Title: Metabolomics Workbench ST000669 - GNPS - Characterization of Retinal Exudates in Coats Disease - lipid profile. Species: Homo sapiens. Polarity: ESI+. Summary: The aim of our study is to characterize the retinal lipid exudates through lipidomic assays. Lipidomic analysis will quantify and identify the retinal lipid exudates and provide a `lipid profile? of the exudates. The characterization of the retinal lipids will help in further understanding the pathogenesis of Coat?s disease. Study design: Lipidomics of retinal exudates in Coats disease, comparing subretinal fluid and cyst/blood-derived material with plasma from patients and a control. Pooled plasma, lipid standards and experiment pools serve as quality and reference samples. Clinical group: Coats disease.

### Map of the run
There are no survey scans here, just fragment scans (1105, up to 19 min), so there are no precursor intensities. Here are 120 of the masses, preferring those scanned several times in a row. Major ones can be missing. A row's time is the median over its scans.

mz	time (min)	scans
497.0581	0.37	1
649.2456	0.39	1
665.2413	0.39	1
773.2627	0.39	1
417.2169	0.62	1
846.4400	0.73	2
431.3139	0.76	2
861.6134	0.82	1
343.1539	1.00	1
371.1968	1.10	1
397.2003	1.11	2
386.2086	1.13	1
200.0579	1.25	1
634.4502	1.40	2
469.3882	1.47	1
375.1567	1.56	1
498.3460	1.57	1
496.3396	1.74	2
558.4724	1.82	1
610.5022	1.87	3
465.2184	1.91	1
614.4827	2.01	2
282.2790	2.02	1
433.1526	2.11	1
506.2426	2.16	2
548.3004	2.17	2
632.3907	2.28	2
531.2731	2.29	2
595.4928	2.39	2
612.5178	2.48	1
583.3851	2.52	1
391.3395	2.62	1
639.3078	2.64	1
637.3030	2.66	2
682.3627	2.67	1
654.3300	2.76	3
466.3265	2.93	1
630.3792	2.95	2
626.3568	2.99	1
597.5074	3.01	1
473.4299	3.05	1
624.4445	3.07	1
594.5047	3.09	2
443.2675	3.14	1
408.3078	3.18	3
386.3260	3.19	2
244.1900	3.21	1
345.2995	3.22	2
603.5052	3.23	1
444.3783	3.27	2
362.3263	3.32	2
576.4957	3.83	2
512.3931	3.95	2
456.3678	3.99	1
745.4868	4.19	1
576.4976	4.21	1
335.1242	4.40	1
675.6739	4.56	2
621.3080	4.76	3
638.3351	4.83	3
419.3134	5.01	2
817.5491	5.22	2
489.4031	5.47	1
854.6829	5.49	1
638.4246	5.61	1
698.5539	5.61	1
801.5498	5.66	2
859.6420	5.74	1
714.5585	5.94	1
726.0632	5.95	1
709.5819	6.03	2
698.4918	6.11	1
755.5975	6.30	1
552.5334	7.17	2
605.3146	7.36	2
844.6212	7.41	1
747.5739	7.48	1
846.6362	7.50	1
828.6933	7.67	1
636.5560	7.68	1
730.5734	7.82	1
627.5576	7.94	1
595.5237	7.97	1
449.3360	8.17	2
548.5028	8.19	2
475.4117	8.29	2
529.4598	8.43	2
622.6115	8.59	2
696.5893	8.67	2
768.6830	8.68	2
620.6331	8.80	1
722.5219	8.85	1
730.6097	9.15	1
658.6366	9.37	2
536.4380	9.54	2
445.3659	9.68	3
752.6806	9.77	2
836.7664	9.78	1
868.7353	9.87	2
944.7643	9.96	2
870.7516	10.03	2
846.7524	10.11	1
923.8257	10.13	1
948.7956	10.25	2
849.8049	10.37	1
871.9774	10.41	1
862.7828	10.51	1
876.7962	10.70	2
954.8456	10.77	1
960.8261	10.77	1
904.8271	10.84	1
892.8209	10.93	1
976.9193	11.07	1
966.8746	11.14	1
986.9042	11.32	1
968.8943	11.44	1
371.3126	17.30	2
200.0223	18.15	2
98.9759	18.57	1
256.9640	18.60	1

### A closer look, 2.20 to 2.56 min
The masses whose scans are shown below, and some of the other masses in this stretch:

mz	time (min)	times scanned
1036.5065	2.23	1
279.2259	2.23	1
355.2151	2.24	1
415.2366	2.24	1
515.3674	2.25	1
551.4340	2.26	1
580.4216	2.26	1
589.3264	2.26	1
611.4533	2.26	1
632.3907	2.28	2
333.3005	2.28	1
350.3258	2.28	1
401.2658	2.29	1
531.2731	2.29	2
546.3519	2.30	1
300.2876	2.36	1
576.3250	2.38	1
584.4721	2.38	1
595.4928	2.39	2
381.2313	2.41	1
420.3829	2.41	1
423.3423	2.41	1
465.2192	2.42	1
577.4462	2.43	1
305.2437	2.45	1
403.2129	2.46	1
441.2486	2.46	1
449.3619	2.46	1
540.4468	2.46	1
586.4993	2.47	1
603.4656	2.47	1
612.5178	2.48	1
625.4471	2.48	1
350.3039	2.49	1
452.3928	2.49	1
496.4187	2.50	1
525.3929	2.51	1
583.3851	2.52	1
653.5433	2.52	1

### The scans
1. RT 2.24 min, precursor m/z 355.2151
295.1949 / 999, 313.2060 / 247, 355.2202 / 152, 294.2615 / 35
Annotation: Mass differences fit C2H2O to 313.2060, C2H4O2 to 295.1949.

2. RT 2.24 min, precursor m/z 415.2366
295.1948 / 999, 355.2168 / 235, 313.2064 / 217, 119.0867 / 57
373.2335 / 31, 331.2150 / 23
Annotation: Ranked ion formulas (unconfirmed): C27H31N2O2+ 0.54. Top candidate: [M+H]+ of C27H30N2O2. If C27H31N2O2+: fragment formulas: 355.2168 C25H27N2+, 119.0867 C9H11+. Mass differences fit C2H4O2 to 355.2168.

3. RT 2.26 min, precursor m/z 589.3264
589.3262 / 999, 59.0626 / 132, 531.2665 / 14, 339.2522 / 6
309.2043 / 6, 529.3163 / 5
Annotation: Tentative composition C35H45N2O6+. Another ion of the same compound would help confirm this.

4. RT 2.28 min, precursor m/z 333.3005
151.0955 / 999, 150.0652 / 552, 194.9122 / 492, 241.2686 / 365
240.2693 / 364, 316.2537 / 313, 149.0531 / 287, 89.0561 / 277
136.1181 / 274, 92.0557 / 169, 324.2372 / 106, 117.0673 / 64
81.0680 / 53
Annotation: Composition C19H41O4+; not identified further. A better scan would help confirm this.

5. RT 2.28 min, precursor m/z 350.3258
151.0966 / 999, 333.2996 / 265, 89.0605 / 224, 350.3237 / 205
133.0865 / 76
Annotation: [M+NH4]+ of C19H40O4; a weak lead is 2-[2-(2-tridecoxyethoxy)ethoxy]ethanol, CCCCCCCCCCCCCOCCOCCOCCO or something close to it. Likely class: Organooxygen compounds.
Assigned peaks:
m/z 350.3237 C19H44NO4+ precursor
m/z 333.2996 C19H41O4+ (loss of NH3)
m/z 151.0966 C6H15O4+ (loss of C13H29N)

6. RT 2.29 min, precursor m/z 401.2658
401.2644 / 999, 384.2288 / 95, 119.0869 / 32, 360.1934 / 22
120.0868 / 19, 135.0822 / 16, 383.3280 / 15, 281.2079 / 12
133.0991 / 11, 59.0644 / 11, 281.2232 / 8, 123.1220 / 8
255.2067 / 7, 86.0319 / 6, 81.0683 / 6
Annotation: Ranked ion formulas (unconfirmed): C23H38NaO4+ 0.11.

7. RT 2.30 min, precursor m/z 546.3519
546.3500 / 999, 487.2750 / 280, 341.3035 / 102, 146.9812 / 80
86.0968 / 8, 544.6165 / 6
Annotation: Likely the lipid LPC 18:0 (C26H54NO7P, [M+Na]+).

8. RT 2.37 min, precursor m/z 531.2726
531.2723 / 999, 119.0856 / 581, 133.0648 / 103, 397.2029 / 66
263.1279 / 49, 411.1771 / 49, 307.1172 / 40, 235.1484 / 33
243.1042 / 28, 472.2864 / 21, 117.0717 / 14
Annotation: Tentative composition C33H39O6+. Another ion of the same compound would help confirm this.
Assigned peaks:
m/z 531.2723 C33H39O6+ precursor
m/z 411.1771 C24H27O6+ (loss of C9H12)
m/z 397.2029 C24H29O5+ (loss of C9H10O)
m/z 307.1172 C16H19O6+
m/z 263.1279 C15H19O4+
m/z 235.1484 C18H19+
m/z 133.0648 C9H9O+
m/z 119.0856 C9H11+

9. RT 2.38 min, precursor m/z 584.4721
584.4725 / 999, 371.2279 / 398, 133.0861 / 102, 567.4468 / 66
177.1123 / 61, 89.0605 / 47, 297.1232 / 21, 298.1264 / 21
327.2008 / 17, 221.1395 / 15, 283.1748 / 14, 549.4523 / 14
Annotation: Likely formula C30H62O9 ([M+NH4]+, ion C30H66NO9+).
Assigned peaks:
m/z 584.4725 C30H66NO9+ precursor
m/z 567.4468 C30H63O9+ (loss of NH3)
m/z 371.2279 C16H35O9+
m/z 327.2008 C14H31O8+
m/z 177.1123 C8H17O4+
m/z 133.0861 C6H13O3+
m/z 89.0605 C4H9O2+
Structure candidates for C30H62O9 [M+NH4]+, most likely first:
0.43 CCCCCCCCCCCCCCOCCOCCOCCOCCOCCOCCOCCOCCO
0.05 CCCCCCCCCCCCC(C)OCCOCCOCCOCCOCCOCCOCCOCCO (in silico)
0.52 something else

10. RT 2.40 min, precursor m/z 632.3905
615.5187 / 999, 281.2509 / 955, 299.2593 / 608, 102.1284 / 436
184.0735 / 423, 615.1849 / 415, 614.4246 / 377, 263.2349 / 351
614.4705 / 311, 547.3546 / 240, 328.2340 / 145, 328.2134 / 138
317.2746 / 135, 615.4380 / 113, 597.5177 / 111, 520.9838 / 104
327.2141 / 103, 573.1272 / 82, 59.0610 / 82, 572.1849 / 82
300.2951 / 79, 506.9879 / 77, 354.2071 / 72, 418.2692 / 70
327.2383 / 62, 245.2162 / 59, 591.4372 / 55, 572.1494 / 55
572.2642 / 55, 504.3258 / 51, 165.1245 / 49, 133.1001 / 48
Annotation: Small ions: 102.1284 C6H16N+, 59.0610 C2H7N2+.

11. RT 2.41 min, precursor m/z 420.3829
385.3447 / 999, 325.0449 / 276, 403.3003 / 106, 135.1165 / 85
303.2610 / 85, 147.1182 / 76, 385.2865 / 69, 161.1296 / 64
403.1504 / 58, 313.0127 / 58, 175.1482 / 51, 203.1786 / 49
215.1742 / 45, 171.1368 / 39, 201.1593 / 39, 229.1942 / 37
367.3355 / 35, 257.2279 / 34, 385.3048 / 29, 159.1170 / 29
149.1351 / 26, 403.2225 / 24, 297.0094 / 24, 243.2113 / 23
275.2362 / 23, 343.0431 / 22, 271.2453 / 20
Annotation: Ranked ion formulas (unconfirmed): C27H50NO2+ 0.51. Top candidate: [M+H]+ of C27H49NO2. If C27H50NO2+: assigned ions: 385.3447 C27H45O+, 203.1786 C15H23+, 175.1482 C13H19+, 147.1182 C11H15+, 135.1165 C10H15+.

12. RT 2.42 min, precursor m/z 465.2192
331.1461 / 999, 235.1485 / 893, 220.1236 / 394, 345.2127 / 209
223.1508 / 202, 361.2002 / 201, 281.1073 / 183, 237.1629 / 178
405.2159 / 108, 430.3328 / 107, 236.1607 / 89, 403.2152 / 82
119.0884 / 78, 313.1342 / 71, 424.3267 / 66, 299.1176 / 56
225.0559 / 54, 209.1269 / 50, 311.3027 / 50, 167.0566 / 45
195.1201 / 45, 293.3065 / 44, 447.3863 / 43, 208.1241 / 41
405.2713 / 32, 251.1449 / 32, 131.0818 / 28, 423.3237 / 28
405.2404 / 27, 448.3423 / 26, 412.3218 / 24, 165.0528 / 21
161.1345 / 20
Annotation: Ranked ion formulas (unconfirmed): C27H33N2O3S+ 0.14.

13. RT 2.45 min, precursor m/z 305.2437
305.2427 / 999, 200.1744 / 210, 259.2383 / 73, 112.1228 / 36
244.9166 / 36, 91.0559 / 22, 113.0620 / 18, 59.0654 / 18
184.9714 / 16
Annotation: Composition C18H34NaO2+; not identified further. Another ion of the same compound would help confirm this.

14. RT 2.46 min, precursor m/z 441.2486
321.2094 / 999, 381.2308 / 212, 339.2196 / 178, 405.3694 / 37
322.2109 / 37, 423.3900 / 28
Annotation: Ranked ion formulas (unconfirmed): C24H33N4O4+ 0.16. Mass differences fit C2H4O2 to 381.2308.

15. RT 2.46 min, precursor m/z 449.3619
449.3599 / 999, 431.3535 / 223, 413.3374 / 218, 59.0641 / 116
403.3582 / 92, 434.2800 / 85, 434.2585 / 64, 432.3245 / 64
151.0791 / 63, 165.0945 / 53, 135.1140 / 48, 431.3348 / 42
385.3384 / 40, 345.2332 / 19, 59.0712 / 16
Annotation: Tentative composition C28H49O4+.

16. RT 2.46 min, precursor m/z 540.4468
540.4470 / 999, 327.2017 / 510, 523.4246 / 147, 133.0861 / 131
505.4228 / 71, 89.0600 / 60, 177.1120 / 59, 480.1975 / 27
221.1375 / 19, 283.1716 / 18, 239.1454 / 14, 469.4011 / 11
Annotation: Likely formula C28H58O8 ([M+NH4]+, ion C28H62NO8+).
Assigned peaks:
m/z 540.4470 C28H62NO8+ precursor
m/z 523.4246 C28H59O8+ (loss of NH3)
m/z 327.2017 C14H31O8+
Structure candidates for C28H58O8 [M+NH4]+, most likely first:
0.26 CCCCCCCCCCCCCCOCCOCCOCCOCCOCCOCCOCCO
0.06 CCCCCCCCCCCCC(C)OCCOCCOCCOCCOCCOCCOCCO (in silico)
0.68 something else

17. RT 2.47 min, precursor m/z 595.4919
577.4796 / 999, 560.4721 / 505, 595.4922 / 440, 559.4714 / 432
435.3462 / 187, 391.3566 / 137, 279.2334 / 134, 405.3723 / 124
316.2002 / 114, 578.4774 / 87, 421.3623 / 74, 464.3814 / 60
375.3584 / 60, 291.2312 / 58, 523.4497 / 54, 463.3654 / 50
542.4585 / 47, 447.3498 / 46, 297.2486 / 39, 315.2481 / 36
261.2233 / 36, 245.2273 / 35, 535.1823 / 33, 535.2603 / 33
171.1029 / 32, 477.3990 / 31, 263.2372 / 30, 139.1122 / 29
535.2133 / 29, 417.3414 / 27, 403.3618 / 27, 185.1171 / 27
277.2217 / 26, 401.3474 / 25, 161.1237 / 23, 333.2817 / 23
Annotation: Likely formula C36H66O6 ([M+H]+, ion C36H67O6+).
Assigned peaks:
m/z 595.4922 C36H67O6+ precursor
m/z 577.4796 C36H65O5+ (loss of H2O)
m/z 559.4714 C36H63O4+ (loss of 2 H2O)
m/z 523.4497 C36H59O2+
m/z 435.3462 C27H47O4+ (loss of C9H20O2)
m/z 405.3723 C27H49O2+ (loss of C9H18O4)
m/z 391.3566 C26H47O2+
m/z 291.2312 C19H31O2+
m/z 279.2334 C18H31O2+

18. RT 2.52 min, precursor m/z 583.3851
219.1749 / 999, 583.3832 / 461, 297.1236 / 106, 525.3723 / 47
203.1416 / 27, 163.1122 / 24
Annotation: Tentative composition C33H51N4O5+.
Assigned peaks:
m/z 583.3832 C33H51N4O5+ precursor
m/z 525.3723 C32H49N2O4+ (loss of CH2N2O)
m/z 297.1236 C17H17N2O3+
m/z 219.1749 C15H23O+
Structure candidates for C33H47N3O5 [M+NH4]+, most likely first:
0.46 CC(C)(C)c1cc(Cn2c(=O)[nH]c(=O)n(Cc3cc(C(C)(C)C)c(O)c(C(C)(C)C)c3)c2=O)cc(C(C)(C)C)c1O
0.54 something else

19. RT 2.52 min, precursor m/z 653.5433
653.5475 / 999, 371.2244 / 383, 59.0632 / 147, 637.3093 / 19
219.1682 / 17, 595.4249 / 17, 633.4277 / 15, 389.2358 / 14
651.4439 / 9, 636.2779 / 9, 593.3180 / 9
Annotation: Composition C38H73N2O6+; not identified further. Another ion of the same compound would help confirm this.

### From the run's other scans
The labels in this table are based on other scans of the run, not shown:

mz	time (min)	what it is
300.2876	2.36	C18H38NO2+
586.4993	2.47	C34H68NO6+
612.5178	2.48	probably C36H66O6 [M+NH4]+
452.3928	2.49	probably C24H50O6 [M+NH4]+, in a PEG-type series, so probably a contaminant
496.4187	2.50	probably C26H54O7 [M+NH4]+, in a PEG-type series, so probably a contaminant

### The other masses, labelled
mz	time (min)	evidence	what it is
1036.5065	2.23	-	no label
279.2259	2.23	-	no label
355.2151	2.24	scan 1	no label
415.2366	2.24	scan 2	no label
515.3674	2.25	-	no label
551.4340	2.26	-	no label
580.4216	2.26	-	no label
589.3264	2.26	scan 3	tentatively C35H45N2O6+
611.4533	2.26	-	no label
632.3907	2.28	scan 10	no label
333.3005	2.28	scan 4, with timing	probably [M+H]+ of the molecule that gives 350.3258 (tentatively 2-[2-(2-tridecoxyethoxy)ethoxy]ethanol or an isomer), usually a lab contaminant
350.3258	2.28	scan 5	tentatively 2-[2-(2-tridecoxyethoxy)ethoxy]ethanol or an isomer, C19H40O4 [M+NH4]+, usually a lab contaminant
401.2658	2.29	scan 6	no label
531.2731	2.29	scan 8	tentatively C33H39O6+
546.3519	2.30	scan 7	likely LPC 18:0, C26H54NO7P [M+Na]+
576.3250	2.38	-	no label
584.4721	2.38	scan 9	probably C30H62O9 [M+NH4]+, in a PEG-type series, so probably a contaminant
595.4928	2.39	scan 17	probably C36H66O6 [M+H]+
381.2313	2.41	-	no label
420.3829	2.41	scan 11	no label
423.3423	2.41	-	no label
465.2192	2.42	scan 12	no label
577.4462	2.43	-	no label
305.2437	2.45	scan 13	probably C18H34NaO2+
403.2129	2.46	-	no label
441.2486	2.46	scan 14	no label
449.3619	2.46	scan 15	tentatively C28H49O4+
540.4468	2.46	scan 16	probably C28H58O8 [M+NH4]+, in a PEG-type series, so probably a contaminant
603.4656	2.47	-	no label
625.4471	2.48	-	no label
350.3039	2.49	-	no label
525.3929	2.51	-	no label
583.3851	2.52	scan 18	tentatively C33H51N4O5+
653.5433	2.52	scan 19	probably C38H73N2O6+

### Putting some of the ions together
- At 2.28 min, 2 masses probably come from one molecule, tentatively 2-[2-(2-tridecoxyethoxy)ethoxy]ethanol or an isomer (C19H40O4), usually a lab contaminant: 350.3258 [M+NH4]+ and 333.3005 [M+H]+.